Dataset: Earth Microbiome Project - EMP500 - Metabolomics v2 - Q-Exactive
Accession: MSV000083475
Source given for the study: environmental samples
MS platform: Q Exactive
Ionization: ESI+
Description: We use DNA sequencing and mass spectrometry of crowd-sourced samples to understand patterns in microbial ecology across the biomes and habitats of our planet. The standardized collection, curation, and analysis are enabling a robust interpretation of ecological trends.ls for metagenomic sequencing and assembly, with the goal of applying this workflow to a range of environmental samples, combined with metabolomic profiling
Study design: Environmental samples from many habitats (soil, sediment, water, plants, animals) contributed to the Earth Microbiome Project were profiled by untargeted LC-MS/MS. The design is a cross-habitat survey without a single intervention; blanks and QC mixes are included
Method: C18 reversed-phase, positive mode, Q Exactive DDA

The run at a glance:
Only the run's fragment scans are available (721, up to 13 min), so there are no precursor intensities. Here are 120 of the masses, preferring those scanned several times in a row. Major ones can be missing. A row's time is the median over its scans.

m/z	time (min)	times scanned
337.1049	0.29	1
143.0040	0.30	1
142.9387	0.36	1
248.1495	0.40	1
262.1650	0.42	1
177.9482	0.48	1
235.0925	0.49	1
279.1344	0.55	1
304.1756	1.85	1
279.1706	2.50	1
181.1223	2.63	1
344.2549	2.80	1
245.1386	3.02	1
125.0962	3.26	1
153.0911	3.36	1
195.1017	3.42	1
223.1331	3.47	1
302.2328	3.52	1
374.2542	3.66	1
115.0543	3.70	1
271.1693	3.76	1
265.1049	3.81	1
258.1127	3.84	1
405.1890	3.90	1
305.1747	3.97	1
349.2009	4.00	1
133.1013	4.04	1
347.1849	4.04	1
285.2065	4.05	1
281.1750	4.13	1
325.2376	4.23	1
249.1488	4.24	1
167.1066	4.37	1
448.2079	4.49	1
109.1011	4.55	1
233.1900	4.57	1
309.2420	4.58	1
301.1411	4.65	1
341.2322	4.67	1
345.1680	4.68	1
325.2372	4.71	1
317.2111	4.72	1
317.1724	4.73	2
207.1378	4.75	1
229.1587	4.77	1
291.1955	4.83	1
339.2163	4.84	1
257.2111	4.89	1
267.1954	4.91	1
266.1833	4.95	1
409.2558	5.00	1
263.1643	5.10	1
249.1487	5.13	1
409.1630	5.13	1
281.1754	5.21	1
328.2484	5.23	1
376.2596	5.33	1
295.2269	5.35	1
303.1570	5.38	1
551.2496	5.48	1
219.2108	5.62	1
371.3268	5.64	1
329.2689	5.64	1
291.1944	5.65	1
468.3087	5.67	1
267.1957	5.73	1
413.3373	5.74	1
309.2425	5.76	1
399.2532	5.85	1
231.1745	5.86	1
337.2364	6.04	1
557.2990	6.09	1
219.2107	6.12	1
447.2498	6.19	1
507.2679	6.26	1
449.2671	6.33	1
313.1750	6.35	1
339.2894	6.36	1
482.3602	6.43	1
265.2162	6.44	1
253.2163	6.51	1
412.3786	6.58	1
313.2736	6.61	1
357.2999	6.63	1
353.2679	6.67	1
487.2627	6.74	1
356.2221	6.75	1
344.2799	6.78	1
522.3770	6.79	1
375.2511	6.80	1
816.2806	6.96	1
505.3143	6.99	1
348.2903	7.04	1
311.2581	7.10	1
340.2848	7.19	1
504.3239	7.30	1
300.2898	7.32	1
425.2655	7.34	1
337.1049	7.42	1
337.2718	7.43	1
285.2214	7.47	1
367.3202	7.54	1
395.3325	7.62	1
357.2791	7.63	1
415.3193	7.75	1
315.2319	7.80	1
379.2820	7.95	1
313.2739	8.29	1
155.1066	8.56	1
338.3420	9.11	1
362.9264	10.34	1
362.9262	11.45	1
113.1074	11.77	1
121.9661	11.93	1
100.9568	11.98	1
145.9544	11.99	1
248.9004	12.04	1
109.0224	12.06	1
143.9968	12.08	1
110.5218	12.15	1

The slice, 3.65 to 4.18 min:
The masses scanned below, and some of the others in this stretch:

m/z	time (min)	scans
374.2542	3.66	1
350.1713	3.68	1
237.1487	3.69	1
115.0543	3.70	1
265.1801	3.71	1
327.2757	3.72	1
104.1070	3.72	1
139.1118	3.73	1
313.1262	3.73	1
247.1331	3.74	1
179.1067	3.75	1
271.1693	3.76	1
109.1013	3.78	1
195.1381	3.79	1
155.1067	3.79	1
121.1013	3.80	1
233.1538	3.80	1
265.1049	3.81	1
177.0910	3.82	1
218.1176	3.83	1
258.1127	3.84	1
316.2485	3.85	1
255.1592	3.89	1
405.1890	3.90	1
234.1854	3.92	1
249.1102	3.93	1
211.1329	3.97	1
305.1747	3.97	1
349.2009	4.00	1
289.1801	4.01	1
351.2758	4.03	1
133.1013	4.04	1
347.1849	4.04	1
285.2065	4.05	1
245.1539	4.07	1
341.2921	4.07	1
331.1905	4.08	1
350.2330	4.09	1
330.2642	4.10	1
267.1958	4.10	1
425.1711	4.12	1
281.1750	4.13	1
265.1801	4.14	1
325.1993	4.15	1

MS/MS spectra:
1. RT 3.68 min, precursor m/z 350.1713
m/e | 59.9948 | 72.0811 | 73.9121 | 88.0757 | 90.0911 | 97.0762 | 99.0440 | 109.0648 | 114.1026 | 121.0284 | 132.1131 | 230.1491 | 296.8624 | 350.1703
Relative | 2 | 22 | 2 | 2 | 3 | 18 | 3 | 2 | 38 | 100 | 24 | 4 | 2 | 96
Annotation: C17H24N3O5+; most likely C17H23N3O5 as [M+H]+. No structure assigned. Confidence 0.87. Likely class: Benzene and substituted derivatives.
Peak formulas, by exact mass:
  72.0811 C4H10N+
  97.0762 C5H9N2+
  114.1026 C5H12N3+
  121.0284 C7H5O2+
  132.1131 C5H14N3O+
  230.1491 C10H20N3O3+ loss of C7H4O2
  350.1703 C17H24N3O5+ (precursor)

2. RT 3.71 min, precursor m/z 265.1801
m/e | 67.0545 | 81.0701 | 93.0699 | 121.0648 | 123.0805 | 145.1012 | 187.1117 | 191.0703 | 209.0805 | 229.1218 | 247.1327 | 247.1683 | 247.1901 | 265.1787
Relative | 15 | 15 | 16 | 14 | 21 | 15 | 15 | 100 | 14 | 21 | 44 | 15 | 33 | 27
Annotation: The ion is C16H25O3+. A better scan would help confirm this. Confidence 0.98.
Peak formulas, by exact mass:
  67.0545 C5H7+ loss of C11H18O3
  81.0701 C6H9+ loss of C10H16O3
  93.0699 C7H9+ loss of C9H16O3
  121.0648 C8H9O+ loss of C8H16O2
  123.0805 C8H11O+ loss of C8H14O2
  145.1012 C11H13+ loss of C5H12O3
  187.1117 C13H15O+
  265.1787 C16H25O3+ (precursor)

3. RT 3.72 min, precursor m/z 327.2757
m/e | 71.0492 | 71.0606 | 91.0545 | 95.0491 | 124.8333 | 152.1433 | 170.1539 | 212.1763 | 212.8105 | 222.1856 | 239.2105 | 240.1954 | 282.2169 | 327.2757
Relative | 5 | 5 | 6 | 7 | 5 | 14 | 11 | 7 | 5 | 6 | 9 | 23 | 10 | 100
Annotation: C17H35N4O2+; most likely C17H34N4O2 as [M+H]+. No structure assigned. A better scan would help confirm this. Confidence 0.76.
Peak formulas, by exact mass:
  71.0492 C4H7O+
  71.0606 C3H7N2+
  91.0545 C7H7+
  95.0491 C6H7O+
  152.1433 C10H18N+ loss of C7H17N3O2
  170.1539 C10H20NO+ loss of C7H15N3O
  212.1763 C11H22N3O+ loss of C6H13NO
  222.1856 C14H24NO+ loss of C3H11N3O
  240.1954 C14H26NO2+ loss of C3H9N3
  282.2169 C15H28N3O2+ loss of C2H7N
  327.2757 C17H35N4O2+ (precursor)

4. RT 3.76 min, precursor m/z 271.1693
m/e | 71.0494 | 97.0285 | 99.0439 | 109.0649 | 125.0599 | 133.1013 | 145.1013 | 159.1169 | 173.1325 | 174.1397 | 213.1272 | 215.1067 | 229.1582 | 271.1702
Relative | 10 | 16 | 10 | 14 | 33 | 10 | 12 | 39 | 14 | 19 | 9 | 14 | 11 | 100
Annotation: The ion is C18H23O2+. Confidence 0.99.
Peak formulas, by exact mass:
  71.0494 C4H7O+
  97.0285 C5H5O2+ loss of C13H18
  99.0439 C5H7O2+ loss of C13H16
  109.0649 C7H9O+ loss of C11H14O
  125.0599 C7H9O2+ loss of C11H14
  133.1013 C10H13+ loss of C8H10O2
  145.1013 C11H13+ loss of C7H10O2
  159.1169 C12H15+ loss of C6H8O2
  173.1325 C13H17+ loss of C5H6O2
  174.1397 C13H18+•
  213.1272 C15H17O+ loss of C3H6O
  215.1067 C14H15O2+ loss of C4H8
  229.1582 C16H21O+ loss of C2H2O
  271.1702 C18H23O2+ (precursor)

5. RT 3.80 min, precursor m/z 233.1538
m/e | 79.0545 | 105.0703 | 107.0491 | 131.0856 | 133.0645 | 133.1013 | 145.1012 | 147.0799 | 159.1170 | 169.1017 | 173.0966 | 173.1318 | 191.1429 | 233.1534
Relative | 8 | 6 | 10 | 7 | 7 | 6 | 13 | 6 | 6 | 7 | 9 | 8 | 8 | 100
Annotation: The ion is C15H21O2+. Confidence 1.00.
Peak formulas, by exact mass:
  79.0545 C6H7+ loss of C9H14O2
  105.0703 C8H9+ loss of C7H12O2
  107.0491 C7H7O+ loss of C8H14O
  131.0856 C10H11+ loss of C5H10O2
  133.0645 C9H9O+ loss of C6H12O
  133.1013 C10H13+ loss of C5H8O2
  145.1012 C11H13+ loss of C4H8O2
  147.0799 C10H11O+ loss of C5H10O
  159.1170 C12H15+ loss of C3H6O2
  169.1017 C13H13+
  173.0966 C12H13O+ loss of C3H8O
  173.1318 C13H17+ loss of C2H4O2
  191.1429 C13H19O+ loss of C2H2O
  233.1534 C15H21O2+ (precursor)

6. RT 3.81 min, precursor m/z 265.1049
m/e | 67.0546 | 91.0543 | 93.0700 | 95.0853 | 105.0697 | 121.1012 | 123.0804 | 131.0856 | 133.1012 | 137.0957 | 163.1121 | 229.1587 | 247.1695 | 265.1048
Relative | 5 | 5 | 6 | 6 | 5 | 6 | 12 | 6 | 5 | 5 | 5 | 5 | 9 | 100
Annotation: C12H18NaO5+; most likely C12H18O5 as [M+Na]+. No structure assigned. A better scan would help confirm this. Confidence 0.81.
Peak formulas, by exact mass:
  67.0546 C5H7+ loss of C7H11NaO5
  91.0543 C7H7+ loss of C5H11NaO5
  93.0700 C7H9+ loss of C5H9NaO5
  95.0853 C7H11+ loss of C5H7NaO5
  105.0697 C8H9+ loss of C4H9NaO5
  123.0804 C8H11O+ loss of C4H7NaO4
  131.0856 C10H11+
  133.1012 C10H13+ loss of C2H5NaO5
  137.0957 C9H13O+ loss of C3H5NaO4
  163.1121 C11H15O+ loss of CH3NaO4
  265.1048 C12H18NaO5+ (precursor)

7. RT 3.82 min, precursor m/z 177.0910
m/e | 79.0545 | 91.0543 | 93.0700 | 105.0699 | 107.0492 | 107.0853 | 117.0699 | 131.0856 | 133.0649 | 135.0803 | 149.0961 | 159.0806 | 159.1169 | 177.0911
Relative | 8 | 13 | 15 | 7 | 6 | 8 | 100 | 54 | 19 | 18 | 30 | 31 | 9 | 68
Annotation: The ion is C11H13O2+. Confidence 1.00.
Peak formulas, by exact mass:
  79.0545 C6H7+ loss of C5H6O2
  91.0543 C7H7+ loss of C4H6O2
  93.0700 C7H9+ loss of C4H4O2
  105.0699 C8H9+ loss of C3H4O2
  107.0492 C7H7O+ loss of C4H6O
  107.0853 C8H11+ loss of C3H2O2
  117.0699 C9H9+ loss of C2H4O2
  131.0856 C10H11+ loss of CH2O2
  133.0649 C9H9O+ loss of C2H4O
  135.0803 C9H11O+ loss of C2H2O
  149.0961 C10H13O+ loss of CO
  159.0806 C11H11O+ loss of H2O
  177.0911 C11H13O2+ (precursor)

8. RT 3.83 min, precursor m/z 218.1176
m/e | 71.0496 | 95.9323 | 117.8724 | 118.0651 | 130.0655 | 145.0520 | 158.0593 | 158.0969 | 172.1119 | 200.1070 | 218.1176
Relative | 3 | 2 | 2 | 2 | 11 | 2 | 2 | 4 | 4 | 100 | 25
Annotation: C13H16NO2+; most likely C13H15NO2 as [M+H]+. No structure assigned. Confidence 0.97.
Structure candidates for C13H15NO2 [M+H]+, most likely first:
  4-(1H-indol-3-yl)-3-methylbutanoic acid, CC(CC(=O)O)Cc1c[nH]c2ccccc12 0.15
  1-hydroxy-1-(1H-indol-3-yl)-3-methylbutan-2-one, CC(C)C(=O)C(O)c1c[nH]c2ccccc12 0.11
  none of these 0.74
Peak formulas, by exact mass:
  130.0655 C9H8N+ loss of C4H8O2
  158.0969 C11H12N+ loss of C2H4O2
  172.1119 C12H14N+ loss of CH2O2
  200.1070 C13H14NO+ loss of H2O
  218.1176 C13H16NO2+ (precursor)

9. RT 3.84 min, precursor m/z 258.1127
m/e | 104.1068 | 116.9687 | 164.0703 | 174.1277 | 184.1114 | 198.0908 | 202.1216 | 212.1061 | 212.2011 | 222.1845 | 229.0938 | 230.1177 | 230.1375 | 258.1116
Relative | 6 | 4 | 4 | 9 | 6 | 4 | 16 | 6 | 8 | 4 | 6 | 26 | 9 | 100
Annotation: The ion is C15H16NO3+.

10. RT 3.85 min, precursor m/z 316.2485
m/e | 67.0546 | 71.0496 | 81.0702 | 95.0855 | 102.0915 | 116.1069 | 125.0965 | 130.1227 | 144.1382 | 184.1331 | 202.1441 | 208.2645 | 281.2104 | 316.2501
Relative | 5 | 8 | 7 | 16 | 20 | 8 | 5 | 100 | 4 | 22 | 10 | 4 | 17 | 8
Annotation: Ion formula probably C17H34NO4+. Confidence 0.84.
Peak formulas, by exact mass:
  67.0546 C5H7+
  71.0496 C4H7O+
  81.0702 C6H9+
  95.0855 C7H11+
  102.0915 C5H12NO+
  116.1069 C6H14NO+
  125.0965 C8H13O+ loss of C9H21NO3
  130.1227 C7H16NO+ loss of C10H18O3
  144.1382 C8H18NO+ loss of C9H16O3
  184.1331 C10H18NO2+ loss of C7H16O2
  202.1441 C10H20NO3+ loss of C7H14O
  281.2104 C17H29O3+ loss of H2O + NH3
  316.2501 C17H34NO4+ (precursor)

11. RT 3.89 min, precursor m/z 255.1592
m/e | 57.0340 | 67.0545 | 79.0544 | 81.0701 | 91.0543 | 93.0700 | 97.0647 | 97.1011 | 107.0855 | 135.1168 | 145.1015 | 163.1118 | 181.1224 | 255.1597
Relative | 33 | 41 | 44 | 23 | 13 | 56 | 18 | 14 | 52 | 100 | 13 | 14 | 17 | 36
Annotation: C14H23O4+; most likely C14H22O4 as [M+H]+. No structure assigned. Confidence 0.71.
Peak formulas, by exact mass:
  57.0340 C3H5O+ loss of C11H18O3
  67.0545 C5H7+ loss of C9H16O4
  79.0544 C6H7+ loss of C8H16O4
  81.0701 C6H9+ loss of C8H14O4
  91.0543 C7H7+ loss of C7H16O4
  93.0700 C7H9+ loss of C7H14O4
  97.0647 C6H9O+ loss of C8H14O3
  97.1011 C7H13+ loss of C7H10O4
  107.0855 C8H11+ loss of C6H12O4
  135.1168 C10H15+ loss of C4H8O4
  145.1015 C11H13+
  163.1118 C11H15O+ loss of C3H8O3
  181.1224 C11H17O2+ loss of C3H6O2
  255.1597 C14H23O4+ (precursor)

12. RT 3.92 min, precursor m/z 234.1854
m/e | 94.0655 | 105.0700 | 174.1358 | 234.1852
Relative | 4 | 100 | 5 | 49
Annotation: The ion is C15H24NO+. Confidence 0.99.
Peak formulas, by exact mass:
  94.0655 C6H8N+ loss of C9H16O
  105.0700 C8H9+ loss of C7H15NO
  234.1852 C15H24NO+ (precursor)

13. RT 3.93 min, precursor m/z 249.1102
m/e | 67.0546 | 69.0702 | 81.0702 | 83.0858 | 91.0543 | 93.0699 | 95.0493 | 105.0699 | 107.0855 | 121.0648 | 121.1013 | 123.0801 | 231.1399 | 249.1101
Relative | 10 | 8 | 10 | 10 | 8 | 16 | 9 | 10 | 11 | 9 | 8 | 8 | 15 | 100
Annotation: C12H18NaO4+; most likely C12H18O4 as [M+Na]+. No structure assigned. A better scan would help confirm this. Confidence 0.81.
Peak formulas, by exact mass:
  67.0546 C5H7+ loss of C7H11NaO4
  69.0702 C5H9+ loss of C7H9NaO4
  81.0702 C6H9+ loss of C6H9NaO4
  83.0858 C6H11+ loss of C6H7NaO4
  91.0543 C7H7+ loss of C5H11NaO4
  93.0699 C7H9+ loss of C5H9NaO4
  95.0493 C6H7O+ loss of C6H11NaO3
  105.0699 C8H9+ loss of C4H9NaO4
  107.0855 C8H11+ loss of C4H7NaO4
  121.0648 C8H9O+ loss of C4H9NaO3
  123.0801 C8H11O+ loss of C4H7NaO3
  249.1101 C12H18NaO4+ (precursor)

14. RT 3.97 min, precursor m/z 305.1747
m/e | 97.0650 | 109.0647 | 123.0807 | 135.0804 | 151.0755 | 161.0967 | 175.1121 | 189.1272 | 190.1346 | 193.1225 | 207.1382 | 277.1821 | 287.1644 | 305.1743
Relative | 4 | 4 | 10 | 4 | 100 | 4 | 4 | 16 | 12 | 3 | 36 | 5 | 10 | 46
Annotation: The ion is C18H25O4+. Confidence 0.99.
Peak formulas, by exact mass:
  109.0647 C7H9O+ loss of C11H16O3
  123.0807 C8H11O+ loss of C10H14O3
  151.0755 C9H11O2+ loss of C9H14O2
  175.1121 C12H15O+ loss of C6H10O3
  189.1272 C13H17O+ loss of C5H8O3
  190.1346 C13H18O+•
  207.1382 C13H19O2+ loss of C5H6O2
  287.1644 C18H23O3+ loss of H2O
  305.1743 C18H25O4+ (precursor)

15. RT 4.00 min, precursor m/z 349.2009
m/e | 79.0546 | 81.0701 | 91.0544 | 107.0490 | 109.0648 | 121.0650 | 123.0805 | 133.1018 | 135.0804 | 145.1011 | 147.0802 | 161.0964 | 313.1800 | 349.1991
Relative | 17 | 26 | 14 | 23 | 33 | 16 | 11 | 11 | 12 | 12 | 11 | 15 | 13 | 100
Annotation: The ion is C20H29O5+. Confidence 1.00.
Peak formulas, by exact mass:
  79.0546 C6H7+
  81.0701 C6H9+
  91.0544 C7H7+
  107.0490 C7H7O+
  109.0648 C7H9O+
  121.0650 C8H9O+
  123.0805 C8H11O+
  133.1018 C10H13+
  135.0804 C9H11O+
  145.1011 C11H13+
  147.0802 C10H11O+
  161.0964 C11H13O+ loss of C9H16O4
  313.1800 C20H25O3+ loss of 2 H2O
  349.1991 C20H29O5+ (precursor)

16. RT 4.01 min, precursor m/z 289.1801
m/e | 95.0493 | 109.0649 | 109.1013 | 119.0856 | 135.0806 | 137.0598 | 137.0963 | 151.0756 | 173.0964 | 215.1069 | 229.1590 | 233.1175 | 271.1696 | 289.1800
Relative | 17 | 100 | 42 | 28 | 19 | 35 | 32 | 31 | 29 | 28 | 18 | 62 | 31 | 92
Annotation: The ion is C18H25O3+. Confidence 1.00.
Peak formulas, by exact mass:
  95.0493 C6H7O+ loss of C12H18O2
  109.0649 C7H9O+ loss of C11H16O2
  109.1013 C8H13+ loss of C10H12O3
  119.0856 C9H11+ loss of C9H14O3
  135.0806 C9H11O+ loss of C9H14O2
  137.0598 C8H9O2+ loss of C10H16O
  137.0963 C9H13O+ loss of C9H12O2
  151.0756 C9H11O2+ loss of C9H14O
  173.0964 C12H13O+ loss of C6H12O2
  215.1069 C14H15O2+ loss of C4H10O
  229.1590 C16H21O+ loss of C2H4O2
  233.1175 C14H17O3+ loss of C4H8
  271.1696 C18H23O2+ loss of H2O
  289.1800 C18H25O3+ (precursor)

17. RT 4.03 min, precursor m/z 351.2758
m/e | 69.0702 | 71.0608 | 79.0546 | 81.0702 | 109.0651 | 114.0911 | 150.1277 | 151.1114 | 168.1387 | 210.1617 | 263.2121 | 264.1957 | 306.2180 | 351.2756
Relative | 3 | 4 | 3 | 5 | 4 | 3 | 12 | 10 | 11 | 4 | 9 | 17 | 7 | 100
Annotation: Formula only (level 4): ion C19H35N4O2+; adduct uncertain.
Peak formulas, by exact mass:
  69.0702 C5H9+
  71.0608 C3H7N2+
  79.0546 C6H7+
  81.0702 C6H9+
  109.0651 C7H9O+
  114.0911 C6H12NO+
  150.1277 C10H16N+
  151.1114 C10H15O+
  168.1387 C10H18NO+ loss of C9H17N3O
  263.2121 C16H27N2O+ loss of C3H8N2O
  264.1957 C16H26NO2+ loss of C3H9N3
  306.2180 C17H28N3O2+ loss of C2H7N
  351.2756 C19H35N4O2+ (precursor)

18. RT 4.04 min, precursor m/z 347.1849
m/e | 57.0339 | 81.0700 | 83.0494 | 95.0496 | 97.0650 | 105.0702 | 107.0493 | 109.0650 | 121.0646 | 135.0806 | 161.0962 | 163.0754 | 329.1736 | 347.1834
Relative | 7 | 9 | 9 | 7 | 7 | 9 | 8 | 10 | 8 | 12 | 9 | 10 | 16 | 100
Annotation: The ion is C20H27O5+. Confidence 0.98.
Peak formulas, by exact mass:
  57.0339 C3H5O+
  81.0700 C6H9+
  83.0494 C5H7O+
  95.0496 C6H7O+
  97.0650 C6H9O+
  105.0702 C8H9+
  107.0493 C7H7O+
  109.0650 C7H9O+
  121.0646 C8H9O+
  135.0806 C9H11O+
  161.0962 C11H13O+ loss of C9H14O4
  163.0754 C10H11O2+ loss of C10H16O3
  347.1834 C20H27O5+ (precursor)

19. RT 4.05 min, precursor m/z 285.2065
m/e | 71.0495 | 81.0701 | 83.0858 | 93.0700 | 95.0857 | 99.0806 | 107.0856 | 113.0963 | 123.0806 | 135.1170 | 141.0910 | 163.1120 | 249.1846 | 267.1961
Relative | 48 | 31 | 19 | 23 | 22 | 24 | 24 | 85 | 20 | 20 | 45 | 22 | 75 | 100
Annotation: C16H29O4+; most likely C16H28O4 as [M+H]+. No structure assigned. Confidence 0.73.
Peak formulas, by exact mass:
  71.0495 C4H7O+
  81.0701 C6H9+
  83.0858 C6H11+
  93.0700 C7H9+ loss of C9H20O4
  95.0857 C7H11+ loss of C9H18O4
  99.0806 C6H11O+ loss of C10H18O3
  107.0856 C8H11+ loss of C8H18O4
  113.0963 C7H13O+ loss of C9H16O3
  123.0806 C8H11O+ loss of C8H18O3
  135.1170 C10H15+ loss of C6H14O4
  141.0910 C8H13O2+ loss of C8H16O2
  249.1846 C16H25O2+ loss of 2 H2O
  267.1961 C16H27O3+ loss of H2O

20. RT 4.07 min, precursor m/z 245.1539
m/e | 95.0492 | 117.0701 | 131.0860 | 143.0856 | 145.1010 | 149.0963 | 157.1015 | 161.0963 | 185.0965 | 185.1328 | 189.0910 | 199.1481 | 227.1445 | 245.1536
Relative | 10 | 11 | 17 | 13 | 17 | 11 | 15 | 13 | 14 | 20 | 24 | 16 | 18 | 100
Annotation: Losses from the precursor: H2O to 227.1445, CH2O2 to 199.1481, C4H8 to 189.0910, C2H4O2 to 185.1328. By mass alone: 157.1015 C12H13+, 149.0963 C10H13O+, 145.1010 C11H13+, 143.0856 C11H11+, 131.0860 C10H11+, 117.0701 C9H9+, 95.0492 C6H7O+.

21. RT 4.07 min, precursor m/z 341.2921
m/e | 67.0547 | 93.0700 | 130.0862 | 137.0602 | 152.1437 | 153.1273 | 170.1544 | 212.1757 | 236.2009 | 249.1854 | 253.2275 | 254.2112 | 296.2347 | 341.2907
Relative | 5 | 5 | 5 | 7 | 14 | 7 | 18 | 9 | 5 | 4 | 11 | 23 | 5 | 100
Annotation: Ion formula probably C18H37N4O2+. Confidence 0.80.
Peak formulas, by exact mass:
  67.0547 C5H7+
  93.0700 C7H9+
  130.0862 C6H12NO2+
  137.0602 C8H9O2+
  152.1437 C10H18N+ loss of C8H19N3O2
  153.1273 C10H17O+ loss of C8H20N4O
  170.1544 C10H20NO+ loss of C8H17N3O
  212.1757 C11H22N3O+ loss of C7H15NO
  236.2009 C15H26NO+ loss of C3H11N3O
  253.2275 C15H29N2O+ loss of C3H8N2O
  254.2112 C15H28NO2+ loss of C3H9N3
  341.2907 C18H37N4O2+ (precursor)

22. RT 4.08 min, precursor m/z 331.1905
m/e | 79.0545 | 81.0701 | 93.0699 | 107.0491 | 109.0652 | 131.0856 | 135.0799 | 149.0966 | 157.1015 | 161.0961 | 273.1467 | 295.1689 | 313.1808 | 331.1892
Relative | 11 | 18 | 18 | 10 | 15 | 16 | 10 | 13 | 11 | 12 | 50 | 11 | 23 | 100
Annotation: The ion is C20H27O4+. Confidence 0.99.
Peak formulas, by exact mass:
  79.0545 C6H7+
  81.0701 C6H9+
  93.0699 C7H9+
  107.0491 C7H7O+
  109.0652 C7H9O+
  131.0856 C10H11+
  135.0799 C9H11O+ loss of C11H16O3
  149.0966 C10H13O+ loss of C10H14O3
  157.1015 C12H13+ loss of C8H14O4
  161.0961 C11H13O+ loss of C9H14O3
  295.1689 C20H23O2+ loss of 2 H2O
  313.1808 C20H25O3+ loss of H2O
  331.1892 C20H27O4+ (precursor)

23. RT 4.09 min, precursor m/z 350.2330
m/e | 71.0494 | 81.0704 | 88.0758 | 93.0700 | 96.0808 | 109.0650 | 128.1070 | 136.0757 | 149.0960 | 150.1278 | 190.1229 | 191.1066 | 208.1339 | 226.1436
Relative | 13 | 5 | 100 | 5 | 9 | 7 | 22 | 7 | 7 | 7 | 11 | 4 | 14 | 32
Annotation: Ion formula probably C20H32NO4+. Confidence 0.86.
Peak formulas, by exact mass:
  71.0494 C4H7O+
  81.0704 C6H9+
  88.0758 C4H10NO+
  93.0700 C7H9+
  96.0808 C6H10N+
  109.0650 C7H9O+
  128.1070 C7H14NO+
  136.0757 C8H10NO+
  149.0960 C10H13O+
  150.1278 C10H16N+
  190.1229 C12H16NO+ loss of C8H16O3
  191.1066 C12H15O2+ loss of C8H17NO2
  208.1339 C12H18NO2+ loss of C8H14O2
  226.1436 C12H20NO3+ loss of C8H12O

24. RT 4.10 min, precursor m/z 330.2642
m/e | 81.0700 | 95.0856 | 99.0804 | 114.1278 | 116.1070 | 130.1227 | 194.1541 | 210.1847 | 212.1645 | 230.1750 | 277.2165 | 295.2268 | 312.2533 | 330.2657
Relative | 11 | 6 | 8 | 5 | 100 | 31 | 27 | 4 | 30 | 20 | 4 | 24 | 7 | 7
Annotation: The ion is C18H36NO4+. Confidence 0.98.
Peak formulas, by exact mass:
  81.0700 C6H9+
  95.0856 C7H11+
  99.0804 C6H11O+
  114.1278 C7H16N+
  116.1070 C6H14NO+
  130.1227 C7H16NO+
  210.1847 C13H24NO+ loss of C5H12O3
  212.1645 C12H22NO2+ loss of C6H14O2
  230.1750 C12H24NO3+ loss of C6H12O
  277.2165 C18H29O2+ loss of 2 H2O + NH3
  295.2268 C18H31O3+ loss of H2O + NH3
  312.2533 C18H34NO3+ loss of H2O
  330.2657 C18H36NO4+ (precursor)

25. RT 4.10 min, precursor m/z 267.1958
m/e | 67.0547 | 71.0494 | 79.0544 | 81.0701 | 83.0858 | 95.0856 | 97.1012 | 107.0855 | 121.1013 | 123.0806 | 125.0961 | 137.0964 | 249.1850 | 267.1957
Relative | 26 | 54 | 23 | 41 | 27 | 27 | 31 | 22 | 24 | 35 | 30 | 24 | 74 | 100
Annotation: Comes out with scan 19, and the two masses fit one molecule, C16H28O4, as [M+H]+ there and [M+H-H2O]+ here. That would make the ion C16H27O3+.
Peak formulas, by exact mass:
  67.0547 C5H7+
  71.0494 C4H7O+ loss of C12H20O2
  79.0544 C6H7+ loss of C10H20O3
  81.0701 C6H9+ loss of C10H18O3
  83.0858 C6H11+ loss of C10H16O3
  95.0856 C7H11+ loss of C9H16O3
  97.1012 C7H13+ loss of C9H14O3
  107.0855 C8H11+ loss of C8H16O3
  123.0806 C8H11O+ loss of C8H16O2
  125.0961 C8H13O+ loss of C8H14O2
  137.0964 C9H13O+ loss of C7H14O2
  249.1850 C16H25O2+ loss of H2O
  267.1957 C16H27O3+ (precursor)

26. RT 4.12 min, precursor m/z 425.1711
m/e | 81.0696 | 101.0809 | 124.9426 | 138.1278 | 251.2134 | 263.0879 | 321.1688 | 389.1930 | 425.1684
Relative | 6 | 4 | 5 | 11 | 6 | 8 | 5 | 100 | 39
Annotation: By mass alone: 138.1278 C9H16N+, 81.0696 C6H9+.

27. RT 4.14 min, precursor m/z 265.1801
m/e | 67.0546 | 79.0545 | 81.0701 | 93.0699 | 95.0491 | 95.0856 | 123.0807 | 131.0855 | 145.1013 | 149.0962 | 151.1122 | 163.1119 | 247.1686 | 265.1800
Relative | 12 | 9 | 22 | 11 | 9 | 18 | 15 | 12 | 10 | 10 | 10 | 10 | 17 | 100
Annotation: The ion is C16H25O3+. Confidence 1.00.
Peak formulas, by exact mass:
  67.0546 C5H7+ loss of C11H18O3
  79.0545 C6H7+ loss of C10H18O3
  81.0701 C6H9+ loss of C10H16O3
  93.0699 C7H9+ loss of C9H16O3
  95.0491 C6H7O+ loss of C10H18O2
  95.0856 C7H11+ loss of C9H14O3
  123.0807 C8H11O+ loss of C8H14O2
  131.0855 C10H11+ loss of C6H14O3
  145.1013 C11H13+ loss of C5H12O3
  149.0962 C10H13O+ loss of C6H12O2
  151.1122 C10H15O+ loss of C6H10O2
  163.1119 C11H15O+ loss of C5H10O2
  247.1686 C16H23O2+ loss of H2O
  265.1800 C16H25O3+ (precursor)

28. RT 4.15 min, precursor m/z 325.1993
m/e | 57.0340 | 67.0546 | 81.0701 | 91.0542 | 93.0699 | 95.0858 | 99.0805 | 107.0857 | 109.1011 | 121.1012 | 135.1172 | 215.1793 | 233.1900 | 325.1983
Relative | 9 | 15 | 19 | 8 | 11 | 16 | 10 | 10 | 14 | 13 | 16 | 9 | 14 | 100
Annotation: By mass alone: 135.1172 C10H15+, 109.1011 C8H13+, 107.0857 C8H11+, 99.0805 C6H11O+, 95.0858 C7H11+, 93.0699 C7H9+, 91.0542 C7H7+, 81.0701 C6H9+, 67.0546 C5H7+, 57.0340 C3H5O+. Commonly read as 91.0542 (benzyl or tropylium), though other structures fit.

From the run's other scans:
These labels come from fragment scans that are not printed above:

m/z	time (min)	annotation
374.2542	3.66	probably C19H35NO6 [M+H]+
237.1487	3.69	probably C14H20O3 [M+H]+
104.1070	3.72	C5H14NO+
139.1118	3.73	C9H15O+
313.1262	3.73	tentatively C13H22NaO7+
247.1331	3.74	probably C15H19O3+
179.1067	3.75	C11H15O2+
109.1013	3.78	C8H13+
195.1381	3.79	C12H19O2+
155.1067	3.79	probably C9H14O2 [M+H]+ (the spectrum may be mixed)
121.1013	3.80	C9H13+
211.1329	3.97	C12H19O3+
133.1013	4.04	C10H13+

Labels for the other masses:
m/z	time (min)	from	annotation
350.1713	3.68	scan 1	probably C17H23N3O5 [M+H]+
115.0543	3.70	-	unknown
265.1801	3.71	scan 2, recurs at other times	probably C16H25O3+ (perhaps background, or a peak's tail)
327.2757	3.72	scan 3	probably C17H34N4O2 [M+H]+
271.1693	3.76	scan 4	C18H23O2+
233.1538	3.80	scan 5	C15H21O2+
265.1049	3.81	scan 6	probably C12H18O5 [M+Na]+
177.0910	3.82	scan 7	C11H13O2+
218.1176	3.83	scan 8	probably C13H15NO2 [M+H]+
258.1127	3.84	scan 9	probably C15H16NO3+
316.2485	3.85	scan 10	tentatively C17H34NO4+
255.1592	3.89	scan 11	probably C14H22O4 [M+H]+
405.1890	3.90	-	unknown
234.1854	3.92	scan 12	C15H24NO+
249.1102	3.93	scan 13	probably C12H18O4 [M+Na]+
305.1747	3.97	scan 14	C18H25O4+
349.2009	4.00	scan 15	C20H29O5+
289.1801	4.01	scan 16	C18H25O3+
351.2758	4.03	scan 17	C19H35N4O2+
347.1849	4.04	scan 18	C20H27O5+
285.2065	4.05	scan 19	probably C16H28O4 [M+H]+
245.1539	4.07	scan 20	unknown
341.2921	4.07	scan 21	tentatively C18H37N4O2+
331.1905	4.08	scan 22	C20H27O4+
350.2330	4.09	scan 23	tentatively C20H32NO4+
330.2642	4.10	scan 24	C18H36NO4+
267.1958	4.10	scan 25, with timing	probably [M+H-H2O]+ of the molecule that gives 285.2065 (C16H28O4)
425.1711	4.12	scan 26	unknown
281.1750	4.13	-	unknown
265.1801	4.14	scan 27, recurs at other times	C16H25O3+ (perhaps background, or a peak's tail)
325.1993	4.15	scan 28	unknown

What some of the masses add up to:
- At 4.05 min, 2 masses probably come from one molecule, C16H28O4: 285.2065 [M+H]+ and 267.1958 [M+H-H2O]+.